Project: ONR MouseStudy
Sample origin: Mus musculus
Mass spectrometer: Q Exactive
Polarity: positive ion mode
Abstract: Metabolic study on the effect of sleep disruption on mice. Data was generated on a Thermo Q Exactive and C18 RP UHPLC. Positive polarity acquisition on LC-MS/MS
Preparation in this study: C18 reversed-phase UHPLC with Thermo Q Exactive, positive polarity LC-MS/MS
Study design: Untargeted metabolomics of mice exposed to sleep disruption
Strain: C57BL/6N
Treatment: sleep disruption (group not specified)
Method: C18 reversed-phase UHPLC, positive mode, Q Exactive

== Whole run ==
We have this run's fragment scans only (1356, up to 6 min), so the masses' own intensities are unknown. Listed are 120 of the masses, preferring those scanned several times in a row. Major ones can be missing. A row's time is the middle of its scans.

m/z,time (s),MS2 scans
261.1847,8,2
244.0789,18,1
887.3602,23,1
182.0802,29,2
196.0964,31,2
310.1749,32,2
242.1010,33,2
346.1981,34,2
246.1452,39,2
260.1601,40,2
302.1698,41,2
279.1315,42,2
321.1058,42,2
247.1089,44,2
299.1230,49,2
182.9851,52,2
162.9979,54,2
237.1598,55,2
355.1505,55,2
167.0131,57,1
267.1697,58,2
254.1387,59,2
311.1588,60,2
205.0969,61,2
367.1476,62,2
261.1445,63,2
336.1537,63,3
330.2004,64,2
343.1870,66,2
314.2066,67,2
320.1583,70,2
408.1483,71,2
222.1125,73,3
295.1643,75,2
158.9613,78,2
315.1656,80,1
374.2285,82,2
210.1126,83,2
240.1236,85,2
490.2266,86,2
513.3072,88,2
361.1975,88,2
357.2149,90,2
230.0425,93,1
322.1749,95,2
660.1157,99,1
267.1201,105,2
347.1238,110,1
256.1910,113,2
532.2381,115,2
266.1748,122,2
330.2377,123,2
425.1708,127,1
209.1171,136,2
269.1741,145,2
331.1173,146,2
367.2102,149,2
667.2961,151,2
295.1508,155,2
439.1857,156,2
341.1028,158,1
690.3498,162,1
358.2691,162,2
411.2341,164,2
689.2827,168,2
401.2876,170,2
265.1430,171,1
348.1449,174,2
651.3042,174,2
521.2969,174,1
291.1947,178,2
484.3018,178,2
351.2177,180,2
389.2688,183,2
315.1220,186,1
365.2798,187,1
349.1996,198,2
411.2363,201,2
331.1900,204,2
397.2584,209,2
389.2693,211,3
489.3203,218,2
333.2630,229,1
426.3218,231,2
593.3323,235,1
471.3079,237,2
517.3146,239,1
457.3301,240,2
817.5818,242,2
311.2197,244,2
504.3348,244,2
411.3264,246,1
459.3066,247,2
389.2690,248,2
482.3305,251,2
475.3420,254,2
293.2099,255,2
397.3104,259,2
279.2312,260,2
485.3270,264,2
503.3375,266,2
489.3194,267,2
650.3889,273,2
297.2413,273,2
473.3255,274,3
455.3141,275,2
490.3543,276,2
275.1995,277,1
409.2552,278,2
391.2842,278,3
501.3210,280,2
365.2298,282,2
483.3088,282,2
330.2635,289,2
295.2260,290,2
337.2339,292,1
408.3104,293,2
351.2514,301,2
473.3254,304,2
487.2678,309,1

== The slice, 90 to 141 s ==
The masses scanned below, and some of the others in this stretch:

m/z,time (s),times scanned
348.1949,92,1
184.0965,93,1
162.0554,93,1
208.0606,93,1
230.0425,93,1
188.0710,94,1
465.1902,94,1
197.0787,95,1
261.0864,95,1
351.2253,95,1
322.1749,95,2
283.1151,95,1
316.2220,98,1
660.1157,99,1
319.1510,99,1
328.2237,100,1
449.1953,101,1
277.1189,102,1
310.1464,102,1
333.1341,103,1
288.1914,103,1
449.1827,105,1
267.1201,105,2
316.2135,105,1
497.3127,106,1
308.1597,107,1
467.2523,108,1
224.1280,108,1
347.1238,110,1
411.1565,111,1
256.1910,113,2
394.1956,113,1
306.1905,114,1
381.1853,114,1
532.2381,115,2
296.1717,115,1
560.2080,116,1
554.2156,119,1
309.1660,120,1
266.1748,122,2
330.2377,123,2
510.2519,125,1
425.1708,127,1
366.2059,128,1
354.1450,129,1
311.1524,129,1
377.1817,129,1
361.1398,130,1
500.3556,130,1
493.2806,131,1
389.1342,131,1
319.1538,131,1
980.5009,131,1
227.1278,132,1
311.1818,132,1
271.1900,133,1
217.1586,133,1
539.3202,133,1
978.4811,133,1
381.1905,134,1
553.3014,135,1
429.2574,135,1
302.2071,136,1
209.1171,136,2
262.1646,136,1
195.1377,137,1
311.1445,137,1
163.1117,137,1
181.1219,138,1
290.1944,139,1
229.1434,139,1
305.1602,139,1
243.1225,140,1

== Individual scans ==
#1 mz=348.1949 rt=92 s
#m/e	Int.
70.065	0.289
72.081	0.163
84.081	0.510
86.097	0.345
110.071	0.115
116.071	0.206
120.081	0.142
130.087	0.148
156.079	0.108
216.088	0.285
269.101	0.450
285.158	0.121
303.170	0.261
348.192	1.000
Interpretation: Low-mass fragments fit 130.087 C6H12NO2+, 120.081 C8H10N+, 116.071 C5H10NO2+, 86.097 C5H12N+, 84.081 C5H10N+, 72.081 C4H10N+, 70.065 C4H8N+. Possible markers: 120.081 (phenylalanine immonium), 86.097 (leucine or isoleucine immonium), 84.081 (lysine or pipecolate immonium). No confident formula. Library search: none.

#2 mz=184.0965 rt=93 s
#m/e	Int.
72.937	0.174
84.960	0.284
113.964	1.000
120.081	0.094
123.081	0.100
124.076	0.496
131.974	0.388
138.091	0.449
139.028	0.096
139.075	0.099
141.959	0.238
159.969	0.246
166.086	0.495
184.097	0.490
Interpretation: C9H14NO3+; most likely C9H13NO3 as [M+H]+. No structure assigned. Much of the strong signal is not assigned to this ion.

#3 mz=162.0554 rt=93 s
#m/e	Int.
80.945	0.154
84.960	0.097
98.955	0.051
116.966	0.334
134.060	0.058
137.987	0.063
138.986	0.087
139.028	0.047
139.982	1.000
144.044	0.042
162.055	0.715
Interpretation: Composition C9H8NO2+; not identified further. Possibly formed in the source. Much of the strong signal is not assigned to this ion.

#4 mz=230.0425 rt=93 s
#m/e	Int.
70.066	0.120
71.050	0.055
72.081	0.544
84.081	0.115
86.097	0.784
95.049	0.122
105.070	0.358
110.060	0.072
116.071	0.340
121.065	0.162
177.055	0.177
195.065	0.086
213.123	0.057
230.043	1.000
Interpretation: Ion formula probably C10H9NNaO4+. Another ion of the same compound would help confirm this.

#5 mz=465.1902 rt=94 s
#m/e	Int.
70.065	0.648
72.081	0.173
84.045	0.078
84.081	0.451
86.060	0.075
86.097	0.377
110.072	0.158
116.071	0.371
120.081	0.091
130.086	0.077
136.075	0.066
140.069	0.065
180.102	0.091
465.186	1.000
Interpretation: Low-mass fragments fit 130.086 C6H12NO2+, 120.081 C8H10N+, 116.071 C5H10NO2+, 86.097 C5H12N+, 86.060 C4H8NO+, 84.081 C5H10N+, 84.045 C4H6NO+, 72.081 C4H10N+, 70.065 C4H8N+. Possible markers: 86.097 (leucine or isoleucine immonium), 84.081 (lysine or pipecolate immonium), 70.065 (proline immonium). No confident formula. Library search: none.

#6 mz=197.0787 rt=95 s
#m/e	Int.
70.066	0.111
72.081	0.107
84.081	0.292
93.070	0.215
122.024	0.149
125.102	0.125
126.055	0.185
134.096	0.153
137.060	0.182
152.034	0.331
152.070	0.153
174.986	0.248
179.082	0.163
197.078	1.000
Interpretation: No confident formula. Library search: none.

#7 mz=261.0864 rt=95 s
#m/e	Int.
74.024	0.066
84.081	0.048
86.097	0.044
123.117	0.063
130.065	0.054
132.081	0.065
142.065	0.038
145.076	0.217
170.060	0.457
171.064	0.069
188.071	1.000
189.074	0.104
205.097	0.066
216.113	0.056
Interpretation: C13H13N2O4+; most likely C13H12N2O4 as [M+H]+. No structure assigned. (p = 0.80).
Chance of each structure for C13H12N2O4 [M+H]+:
  O=C(O)C1Cc2c([nH]c3ccccc23)C(C(=O)O)N1, p=20%
  O=CC(=O)NC(Cc1c[nH]c2ccccc12)C(=O)O (in silico), p=13%
  something else, p=67%
Peaks:
  m/z 74.024 C2H4NO2+
  m/z 130.065 C9H8N+
  m/z 132.081 C9H10N+
  m/z 145.076 C9H9N2+
  m/z 170.060 C11H8NO+ loss of C2H5NO3
  m/z 188.071 C11H10NO2+ loss of C2H3NO2
  m/z 205.097 C11H13N2O2+ loss of C2O2

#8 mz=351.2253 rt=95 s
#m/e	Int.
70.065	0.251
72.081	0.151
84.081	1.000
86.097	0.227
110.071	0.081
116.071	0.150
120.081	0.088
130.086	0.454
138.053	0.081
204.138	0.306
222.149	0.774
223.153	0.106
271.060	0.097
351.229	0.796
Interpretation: Ion formula probably C19H31N2O4+. This scan alone may not settle the call. (p = 0.70).
Peaks:
  m/z 70.065 C4H8N+
  m/z 72.081 C4H10N+
  m/z 84.081 C5H10N+
  m/z 86.097 C5H12N+
  m/z 116.071 C5H10NO2+
  m/z 120.081 C8H10N+
  m/z 130.086 C6H12NO2+
  m/z 204.138 C13H18NO+
  m/z 222.149 C13H20NO2+
  m/z 351.229 precursor

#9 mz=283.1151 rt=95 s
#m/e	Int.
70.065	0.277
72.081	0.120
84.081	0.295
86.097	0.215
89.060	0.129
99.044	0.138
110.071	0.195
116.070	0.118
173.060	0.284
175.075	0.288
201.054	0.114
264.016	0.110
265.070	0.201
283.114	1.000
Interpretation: Low-mass fragments fit 116.070 C5H10NO2+, 89.060 C4H9O2+, 86.097 C5H12N+, 84.081 C5H10N+, 72.081 C4H10N+, 70.065 C4H8N+. Possible markers: 89.060 (polyethylene glycol unit), 86.097 (leucine or isoleucine immonium), 84.081 (lysine or pipecolate immonium). No confident formula. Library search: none.

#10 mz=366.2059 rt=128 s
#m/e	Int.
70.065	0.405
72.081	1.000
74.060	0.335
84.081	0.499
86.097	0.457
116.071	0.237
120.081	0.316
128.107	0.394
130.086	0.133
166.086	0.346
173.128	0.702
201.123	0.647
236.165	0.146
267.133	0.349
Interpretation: Low-mass fragments fit 130.086 C6H12NO2+, 120.081 C8H10N+, 116.071 C5H10NO2+, 86.097 C5H12N+, 84.081 C5H10N+, 74.060 C3H8NO+, 72.081 C4H10N+, 70.065 C4H8N+. Possible markers: 120.081 (phenylalanine immonium), 86.097 (leucine or isoleucine immonium), 84.081 (lysine or pipecolate immonium). Tentative formulas, best first: C15H32N3O5S+ 0.17. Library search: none.

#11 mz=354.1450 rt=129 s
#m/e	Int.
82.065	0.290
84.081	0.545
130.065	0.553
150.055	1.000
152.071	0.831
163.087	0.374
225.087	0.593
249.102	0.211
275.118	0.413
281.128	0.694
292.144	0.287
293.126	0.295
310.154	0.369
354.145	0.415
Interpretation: [M+H]+ of C19H19N3O4; best candidate, uncertain: Cc1ncc(CO)c(C2NC(C(=O)O)Cc3c2[nH]c2ccccc32)c1O. (p = 0.53).
Chance of each structure for C19H19N3O4 [M+H]+:
  Cc1ncc(CO)c(C2NC(C(=O)O)Cc3c2[nH]c2ccccc32)c1O, p=53%
  something else, p=47%
Peaks:
  m/z 82.065 C5H8N+
  m/z 84.081 C5H10N+
  m/z 130.065 C9H8N+
  m/z 150.055 C8H8NO2+
  m/z 152.071 C8H10NO2+
  m/z 163.087 C9H11N2O+
  m/z 225.087 C10H13N2O4+
  m/z 249.102 C16H13N2O+
  m/z 275.118 C18H15N2O+ loss of CH5NO3
  m/z 281.128 C17H17N2O2+ loss of C2H3NO2
  m/z 292.144 C18H18N3O+ loss of CH2O3
  m/z 310.154 C18H20N3O2+ loss of CO2
  m/z 354.145 precursor

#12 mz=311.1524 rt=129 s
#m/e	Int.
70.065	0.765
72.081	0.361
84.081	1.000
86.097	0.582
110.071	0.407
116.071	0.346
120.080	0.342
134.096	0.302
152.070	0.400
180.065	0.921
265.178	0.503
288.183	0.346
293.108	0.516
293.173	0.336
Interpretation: Low-mass fragments fit 134.096 C9H12N+, 120.080 C8H10N+, 116.071 C5H10NO2+, 86.097 C5H12N+, 84.081 C5H10N+, 72.081 C4H10N+, 70.065 C4H8N+. Possible markers: 120.080 (phenylalanine immonium), 86.097 (leucine or isoleucine immonium), 84.081 (lysine or pipecolate immonium). No confident formula. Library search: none.

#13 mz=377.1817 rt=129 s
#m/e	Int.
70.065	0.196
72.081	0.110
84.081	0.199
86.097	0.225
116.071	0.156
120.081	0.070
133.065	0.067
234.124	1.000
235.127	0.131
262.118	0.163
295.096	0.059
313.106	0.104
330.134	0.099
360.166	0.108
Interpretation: Tentatively Asn-Phe-Pro, NC(=O)CC(N)C(=O)NC(Cc1ccccc1)C(=O)N1CCCC1C(=O)O or a related isomer (C18H24N4O5, [M+H]+). (p = 0.51).
Chance of each structure for C18H24N4O5 [M+H]+:
  Asn-Phe-Pro, NC(=O)CC(N)C(=O)NC(Cc1ccccc1)C(=O)N1CCCC1C(=O)O, p=41%
  Phe-Asn-Pro, NC(=O)CC(NC(=O)C(N)Cc1ccccc1)C(=O)N1CCCC1C(=O)O, p=11%
  NCC(=O)NCC(=O)NC(Cc1ccccc1)C(=O)N1CCCC1C(=O)O, p=7%
  something else, p=41%
Peaks:
  m/z 70.065 C4H8N+
  m/z 72.081 C4H10N+
  m/z 84.081 C5H10N+
  m/z 86.097 C5H12N+
  m/z 116.071 C5H10NO2+
  m/z 120.081 C8H10N+
  m/z 133.065 C9H9O+
  m/z 234.124 C12H16N3O2+
  m/z 262.118 C13H16N3O3+
  m/z 313.106 C16H15N3O4+•

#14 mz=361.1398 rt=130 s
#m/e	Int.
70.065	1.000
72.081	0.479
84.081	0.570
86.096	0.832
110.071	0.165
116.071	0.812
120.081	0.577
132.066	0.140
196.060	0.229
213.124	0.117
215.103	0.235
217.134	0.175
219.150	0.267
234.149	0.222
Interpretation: Low-mass fragments fit 132.066 C5H10NO3+, 120.081 C8H10N+, 116.071 C5H10NO2+, 110.071 C5H8N3+, 86.096 C5H12N+, 84.081 C5H10N+, 72.081 C4H10N+, 70.065 C4H8N+. Possible markers: 120.081 (phenylalanine immonium), 110.071 (histidine immonium), 86.096 (leucine or isoleucine immonium). Tentative formulas, best first: C18H21N2O6+ 0.34. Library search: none.

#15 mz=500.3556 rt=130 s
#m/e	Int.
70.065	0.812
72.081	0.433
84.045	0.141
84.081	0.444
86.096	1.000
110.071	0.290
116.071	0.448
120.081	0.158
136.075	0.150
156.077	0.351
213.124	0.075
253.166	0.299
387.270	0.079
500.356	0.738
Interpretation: C23H46N7O5+; most likely C23H45N7O5 as [M+H]+. No structure assigned. (p = 0.78).
Peaks:
  m/z 70.065 C4H8N+
  m/z 72.081 C4H10N+
  m/z 84.045 C4H6NO+
  m/z 84.081 C5H10N+
  m/z 86.096 C5H12N+
  m/z 110.071 C5H8N3+
  m/z 116.071 C5H10NO2+
  m/z 120.081 C8H10N+
  m/z 136.075 C8H10NO+
  m/z 156.077 C6H10N3O2+
  m/z 213.124 C10H17N2O3+
  m/z 253.166 C12H21N4O2+
  m/z 387.270 C17H35N6O4+
  m/z 500.356 precursor

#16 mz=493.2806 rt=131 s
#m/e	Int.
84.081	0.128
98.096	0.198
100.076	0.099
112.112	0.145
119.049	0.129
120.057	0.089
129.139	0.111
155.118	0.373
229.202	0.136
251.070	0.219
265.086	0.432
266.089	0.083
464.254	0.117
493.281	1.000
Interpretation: Tentatively O=C1C2c3cc(ccc3OC2c2ccc(O)cc2)C2CC(O)=NCCCN1CCCCNCCCN2 or a related isomer (C28H36N4O4, [M+H]+). (p = 0.51).
Chance of each structure for C28H36N4O4 [M+H]+:
  O=C1C2c3cc(ccc3OC2c2ccc(O)cc2)C2CC(O)=NCCCN1CCCCNCCCN2, p=35%
  O=C1CC2NCCCNCCCCN(CCCN1)C(=O)C=Cc1ccc(O)c(c1)Oc1ccc2cc1, p=12%
  O=C1CC2NCCCNCCCCN(CCCN1)C(=O)C1c3c(cccc32)OC1c1ccc(O)cc1, p=11%
  O=C1CC2NCCCCNCCCN(CCCN1)C(=O)C1c3cc2ccc3OC1c1ccc(O)cc1, p=6%
  something else, p=36%
Peaks:
  m/z 84.081 C5H10N+
  m/z 98.096 C6H12N+
  m/z 100.076 C5H10NO+
  m/z 112.112 C7H14N+
  m/z 119.049 C8H7O+
  m/z 120.057 C8H8O+•
  m/z 129.139 C7H17N2+
  m/z 155.118 C8H15N2O+
  m/z 229.202 C11H25N4O+
  m/z 251.070 C16H11O3+
  m/z 265.086 C17H13O3+
  m/z 464.254 C27H34N3O4+ loss of CH3N
  m/z 493.281 precursor

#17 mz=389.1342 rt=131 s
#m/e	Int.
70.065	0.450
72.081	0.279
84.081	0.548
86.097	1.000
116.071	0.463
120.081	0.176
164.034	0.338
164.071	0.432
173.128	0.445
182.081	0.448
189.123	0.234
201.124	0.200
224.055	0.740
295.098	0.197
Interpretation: C19H21N2O7+; most likely C19H20N2O7 as [M+H]+. No structure assigned. This scan alone may not settle the call. (p = 0.81).
Peaks:
  m/z 70.065 C4H8N+
  m/z 72.081 C4H10N+
  m/z 84.081 C5H10N+
  m/z 86.097 C5H12N+
  m/z 116.071 C5H10NO2+
  m/z 120.081 C8H10N+
  m/z 164.034 C8H6NO3+
  m/z 164.071 C9H10NO2+
  m/z 182.081 C9H12NO3+
  m/z 224.055 C10H10NO5+
  m/z 295.098 C18H15O4+ loss of CH6N2O3

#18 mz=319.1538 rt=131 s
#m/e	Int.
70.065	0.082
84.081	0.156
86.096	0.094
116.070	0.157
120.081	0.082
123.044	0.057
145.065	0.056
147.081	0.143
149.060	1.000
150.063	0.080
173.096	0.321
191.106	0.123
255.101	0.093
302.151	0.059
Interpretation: Precursor loses C6H10O4 to 173.096. Low-mass fragments fit 120.081 C8H10N+, 116.070 C5H10NO2+, 86.096 C5H12N+, 84.081 C5H10N+, 70.065 C4H8N+. Possible markers: 84.081 (lysine or pipecolate immonium). No confident formula. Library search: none.

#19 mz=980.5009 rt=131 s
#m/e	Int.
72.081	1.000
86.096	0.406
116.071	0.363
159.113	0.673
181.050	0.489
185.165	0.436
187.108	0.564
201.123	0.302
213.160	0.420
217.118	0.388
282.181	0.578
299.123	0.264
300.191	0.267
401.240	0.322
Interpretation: Low-mass fragments fit 116.071 C5H10NO2+, 86.096 C5H12N+, 72.081 C4H10N+. Possible markers: 86.096 (leucine or isoleucine immonium). No confident formula. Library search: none.

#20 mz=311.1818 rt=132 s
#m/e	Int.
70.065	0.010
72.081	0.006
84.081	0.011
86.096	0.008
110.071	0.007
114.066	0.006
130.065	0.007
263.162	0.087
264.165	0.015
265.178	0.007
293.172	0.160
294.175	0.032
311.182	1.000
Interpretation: Ion formula probably C15H28NaO5+. (p = 0.58).
Peaks:
  m/z 263.162 C14H24NaO3+ loss of CH4O2
  m/z 265.178 C14H26NaO3+ loss of CH2O2
  m/z 293.172 C15H26NaO4+ loss of H2O
  m/z 311.182 precursor

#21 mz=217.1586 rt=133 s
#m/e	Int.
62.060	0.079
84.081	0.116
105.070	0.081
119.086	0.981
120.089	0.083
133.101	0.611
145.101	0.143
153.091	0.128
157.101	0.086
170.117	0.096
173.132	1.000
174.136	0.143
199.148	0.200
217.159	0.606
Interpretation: Precursor loses H2O to 199.148. Low-mass fragments fit 173.132 C13H17+, 157.101 C12H13+, 145.101 C11H13+, 119.086 C9H11+, 105.070 C8H9+. No confident formula. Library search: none.

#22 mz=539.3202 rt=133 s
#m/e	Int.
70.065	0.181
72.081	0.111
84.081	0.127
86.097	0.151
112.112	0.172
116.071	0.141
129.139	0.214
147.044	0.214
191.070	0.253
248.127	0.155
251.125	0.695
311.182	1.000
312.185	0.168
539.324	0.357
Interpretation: Ion formula probably C30H43N4O5+. This scan alone may not settle the call. (p = 0.67).
Peaks:
  m/z 70.065 C4H8N+
  m/z 72.081 C4H10N+
  m/z 84.081 C5H10N+
  m/z 86.097 C5H12N+
  m/z 112.112 C7H14N+
  m/z 116.071 C5H10NO2+
  m/z 129.139 C7H17N2+
  m/z 147.044 C9H7O2+
  m/z 191.070 C11H11O3+
  m/z 248.127 C14H18NO3+
  m/z 251.125 C12H17N3O3+•
  m/z 311.182 C15H25N3O4+•
  m/z 539.324 precursor

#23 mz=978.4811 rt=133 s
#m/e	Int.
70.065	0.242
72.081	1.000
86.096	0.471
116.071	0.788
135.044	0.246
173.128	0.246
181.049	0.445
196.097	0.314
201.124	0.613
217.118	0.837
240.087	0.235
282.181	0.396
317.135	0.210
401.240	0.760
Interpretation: C44H68N9O16+; most likely C22H32N4O8 as [2M+NH4]+. No structure assigned. Another ion of the same compound would help confirm this. (p = 0.74).
Peaks:
  m/z 70.065 C4H8N+
  m/z 72.081 C4H10N+
  m/z 86.096 C5H12N+
  m/z 116.071 C5H10NO2+
  m/z 135.044 C8H7O2+
  m/z 173.128 C8H17N2O2+
  m/z 181.049 C9H9O4+
  m/z 196.097 C10H14NO3+
  m/z 201.124 C9H17N2O3+
  m/z 282.181 C14H24N3O3+

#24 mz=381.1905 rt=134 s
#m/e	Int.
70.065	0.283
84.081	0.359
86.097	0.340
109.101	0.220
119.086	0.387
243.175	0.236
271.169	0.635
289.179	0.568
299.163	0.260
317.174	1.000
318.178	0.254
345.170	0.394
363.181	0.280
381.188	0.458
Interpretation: Precursor loses H2O to 363.181, 2 H2O to 345.170, CH2O2 + H2O to 317.174. Low-mass fragments fit 119.086 C9H11+, 109.101 C8H13+, 86.097 C5H12N+, 84.081 C5H10N+, 70.065 C4H8N+. Possible markers: 86.097 (leucine or isoleucine immonium), 84.081 (lysine or pipecolate immonium), 70.065 (proline immonium). No confident formula. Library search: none.

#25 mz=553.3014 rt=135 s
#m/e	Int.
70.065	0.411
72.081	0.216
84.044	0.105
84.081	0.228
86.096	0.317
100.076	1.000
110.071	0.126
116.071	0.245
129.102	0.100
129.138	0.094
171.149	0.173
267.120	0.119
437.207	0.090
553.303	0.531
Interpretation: Low-mass fragments fit 129.138 C7H17N2+, 116.071 C5H10NO2+, 86.096 C5H12N+, 84.081 C5H10N+, 84.044 C4H6NO+, 72.081 C4H10N+, 70.065 C4H8N+. Possible markers: 86.096 (leucine or isoleucine immonium), 84.081 (lysine or pipecolate immonium), 70.065 (proline immonium). No confident formula. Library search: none.

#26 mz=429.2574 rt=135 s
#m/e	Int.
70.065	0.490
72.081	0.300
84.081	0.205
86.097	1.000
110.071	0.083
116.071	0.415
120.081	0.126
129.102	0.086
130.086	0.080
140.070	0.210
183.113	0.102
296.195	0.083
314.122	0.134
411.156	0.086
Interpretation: Low-mass fragments fit 120.081 C8H10N+, 116.071 C5H10NO2+, 110.071 C5H8N3+, 86.097 C5H12N+, 84.081 C5H10N+, 72.081 C4H10N+, 70.065 C4H8N+. Possible markers: 84.081 (lysine or pipecolate immonium), 70.065 (proline immonium). No confident formula. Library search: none.

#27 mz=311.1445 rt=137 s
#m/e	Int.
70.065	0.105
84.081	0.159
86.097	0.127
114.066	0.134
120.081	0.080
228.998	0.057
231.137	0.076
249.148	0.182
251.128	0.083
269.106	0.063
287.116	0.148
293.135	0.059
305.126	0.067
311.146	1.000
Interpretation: Precursor loses H2O to 293.135. Low-mass fragments fit 86.097 C5H12N+, 84.081 C5H10N+, 70.065 C4H8N+. Possible markers: 86.097 (leucine or isoleucine immonium), 84.081 (lysine or pipecolate immonium), 70.065 (proline immonium). No confident formula. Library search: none.

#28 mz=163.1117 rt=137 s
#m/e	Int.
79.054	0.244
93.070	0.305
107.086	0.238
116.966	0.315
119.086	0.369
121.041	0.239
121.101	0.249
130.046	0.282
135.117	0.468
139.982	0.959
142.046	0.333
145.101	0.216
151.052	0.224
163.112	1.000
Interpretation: Ion formula probably C11H15O+.

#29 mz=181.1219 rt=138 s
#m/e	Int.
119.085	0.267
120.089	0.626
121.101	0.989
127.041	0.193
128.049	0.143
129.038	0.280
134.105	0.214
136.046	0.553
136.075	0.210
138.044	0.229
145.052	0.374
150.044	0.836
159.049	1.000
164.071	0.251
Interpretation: Composition C11H17O2+; not identified further. Much of the strong signal is not assigned to this ion.

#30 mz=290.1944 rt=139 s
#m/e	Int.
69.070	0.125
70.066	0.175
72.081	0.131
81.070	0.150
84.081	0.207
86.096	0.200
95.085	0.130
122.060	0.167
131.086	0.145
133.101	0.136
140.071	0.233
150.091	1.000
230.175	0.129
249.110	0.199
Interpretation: Low-mass fragments fit 131.086 C10H11+, 95.085 C7H11+, 86.096 C5H12N+, 84.081 C5H10N+, 81.070 C6H9+, 72.081 C4H10N+, 70.066 C4H8N+, 69.070 C5H9+. Possible markers: 86.096 (leucine or isoleucine immonium), 84.081 (lysine or pipecolate immonium), 70.066 (proline immonium). Tentative formulas, best first: C14H28NO5+ 0.30. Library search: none.

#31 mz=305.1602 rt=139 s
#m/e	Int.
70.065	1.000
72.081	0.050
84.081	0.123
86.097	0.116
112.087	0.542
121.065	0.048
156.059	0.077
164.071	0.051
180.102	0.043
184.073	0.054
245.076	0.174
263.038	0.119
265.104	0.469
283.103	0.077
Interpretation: Low-mass fragments fit 86.097 C5H12N+, 84.081 C5H10N+, 70.065 C4H8N+. Possible markers: 70.065 (proline immonium). No confident formula. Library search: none.

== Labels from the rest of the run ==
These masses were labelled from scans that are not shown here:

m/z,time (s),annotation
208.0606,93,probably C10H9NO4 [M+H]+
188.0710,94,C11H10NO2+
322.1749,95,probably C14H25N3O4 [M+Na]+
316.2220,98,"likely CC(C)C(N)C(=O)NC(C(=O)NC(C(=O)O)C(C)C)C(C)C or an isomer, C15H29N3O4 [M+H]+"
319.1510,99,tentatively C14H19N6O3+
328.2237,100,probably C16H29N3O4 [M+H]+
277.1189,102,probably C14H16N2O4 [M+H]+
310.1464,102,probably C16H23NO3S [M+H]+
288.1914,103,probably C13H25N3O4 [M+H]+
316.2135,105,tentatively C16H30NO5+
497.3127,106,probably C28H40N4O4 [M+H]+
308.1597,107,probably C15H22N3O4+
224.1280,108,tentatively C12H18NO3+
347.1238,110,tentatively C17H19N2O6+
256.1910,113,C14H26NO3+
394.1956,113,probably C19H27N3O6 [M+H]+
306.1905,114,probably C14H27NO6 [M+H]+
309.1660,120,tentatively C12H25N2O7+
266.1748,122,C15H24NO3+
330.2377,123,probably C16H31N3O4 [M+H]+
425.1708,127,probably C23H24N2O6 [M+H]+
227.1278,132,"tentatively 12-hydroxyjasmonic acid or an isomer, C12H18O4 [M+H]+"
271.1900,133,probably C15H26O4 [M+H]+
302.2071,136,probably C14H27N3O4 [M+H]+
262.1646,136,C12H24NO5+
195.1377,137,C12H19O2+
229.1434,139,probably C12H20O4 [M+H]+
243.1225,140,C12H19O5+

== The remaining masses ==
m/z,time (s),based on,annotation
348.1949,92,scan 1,not assigned
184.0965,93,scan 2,probably C9H13NO3 [M+H]+ (the spectrum may be mixed)
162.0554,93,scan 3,probably C9H8NO2+ (the spectrum may be mixed)
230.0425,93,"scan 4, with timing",probably [M+Na]+ of the molecule that gives 208.0606 (C10H9NO4)
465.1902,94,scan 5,not assigned
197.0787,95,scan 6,not assigned
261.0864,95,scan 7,probably C13H12N2O4 [M+H]+
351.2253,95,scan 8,tentatively C19H31N2O4+
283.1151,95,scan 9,not assigned
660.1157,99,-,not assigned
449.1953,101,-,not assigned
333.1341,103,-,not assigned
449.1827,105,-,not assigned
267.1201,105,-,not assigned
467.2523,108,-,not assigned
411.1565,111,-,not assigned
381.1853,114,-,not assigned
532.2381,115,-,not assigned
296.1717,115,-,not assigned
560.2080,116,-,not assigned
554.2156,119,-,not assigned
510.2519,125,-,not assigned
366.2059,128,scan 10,not assigned
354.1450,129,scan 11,"tentatively Cc1ncc(CO)c(C2NC(C(=O)O)Cc3c2[nH]c2ccccc32)c1O, C19H19N3O4 [M+H]+"
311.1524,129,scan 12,not assigned
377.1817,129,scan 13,"tentatively Asn-Phe-Pro or an isomer, C18H24N4O5 [M+H]+"
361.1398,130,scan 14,not assigned
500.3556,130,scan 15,probably C23H45N7O5 [M+H]+
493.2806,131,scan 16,"tentatively O=C1C2c3cc(ccc3OC2c2ccc(O)cc2)C2CC(O)=NCCCN1CCCCNCCCN2 or an isomer, C28H36N4O4 [M+H]+"
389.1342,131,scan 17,probably C19H20N2O7 [M+H]+
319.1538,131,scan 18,not assigned
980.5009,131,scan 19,not assigned
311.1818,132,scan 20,tentatively C15H28NaO5+
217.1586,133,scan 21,not assigned
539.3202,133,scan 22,tentatively C30H43N4O5+
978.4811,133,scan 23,probably C22H32N4O8 [2M+NH4]+
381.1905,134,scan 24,not assigned
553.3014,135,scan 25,not assigned
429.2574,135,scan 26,not assigned
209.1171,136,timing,probably [M+H-H2O]+ of the molecule that gives 227.1278 (tentatively 12-hydroxyjasmonic acid or an isomer)
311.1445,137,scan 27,not assigned
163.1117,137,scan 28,tentatively C11H15O+
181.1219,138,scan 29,probably C11H17O2+ (the spectrum may be mixed)
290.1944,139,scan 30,not assigned
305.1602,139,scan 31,not assigned

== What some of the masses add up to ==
- At 93 s, 2 masses probably come from one molecule, C10H9NO4: 208.0606 [M+H]+ and 230.0425 [M+Na]+.
- At 132 s, 2 masses probably come from one molecule, tentatively 12-hydroxyjasmonic acid or an isomer (C12H18O4): 227.1278 [M+H]+ and 209.1171 [M+H-H2O]+.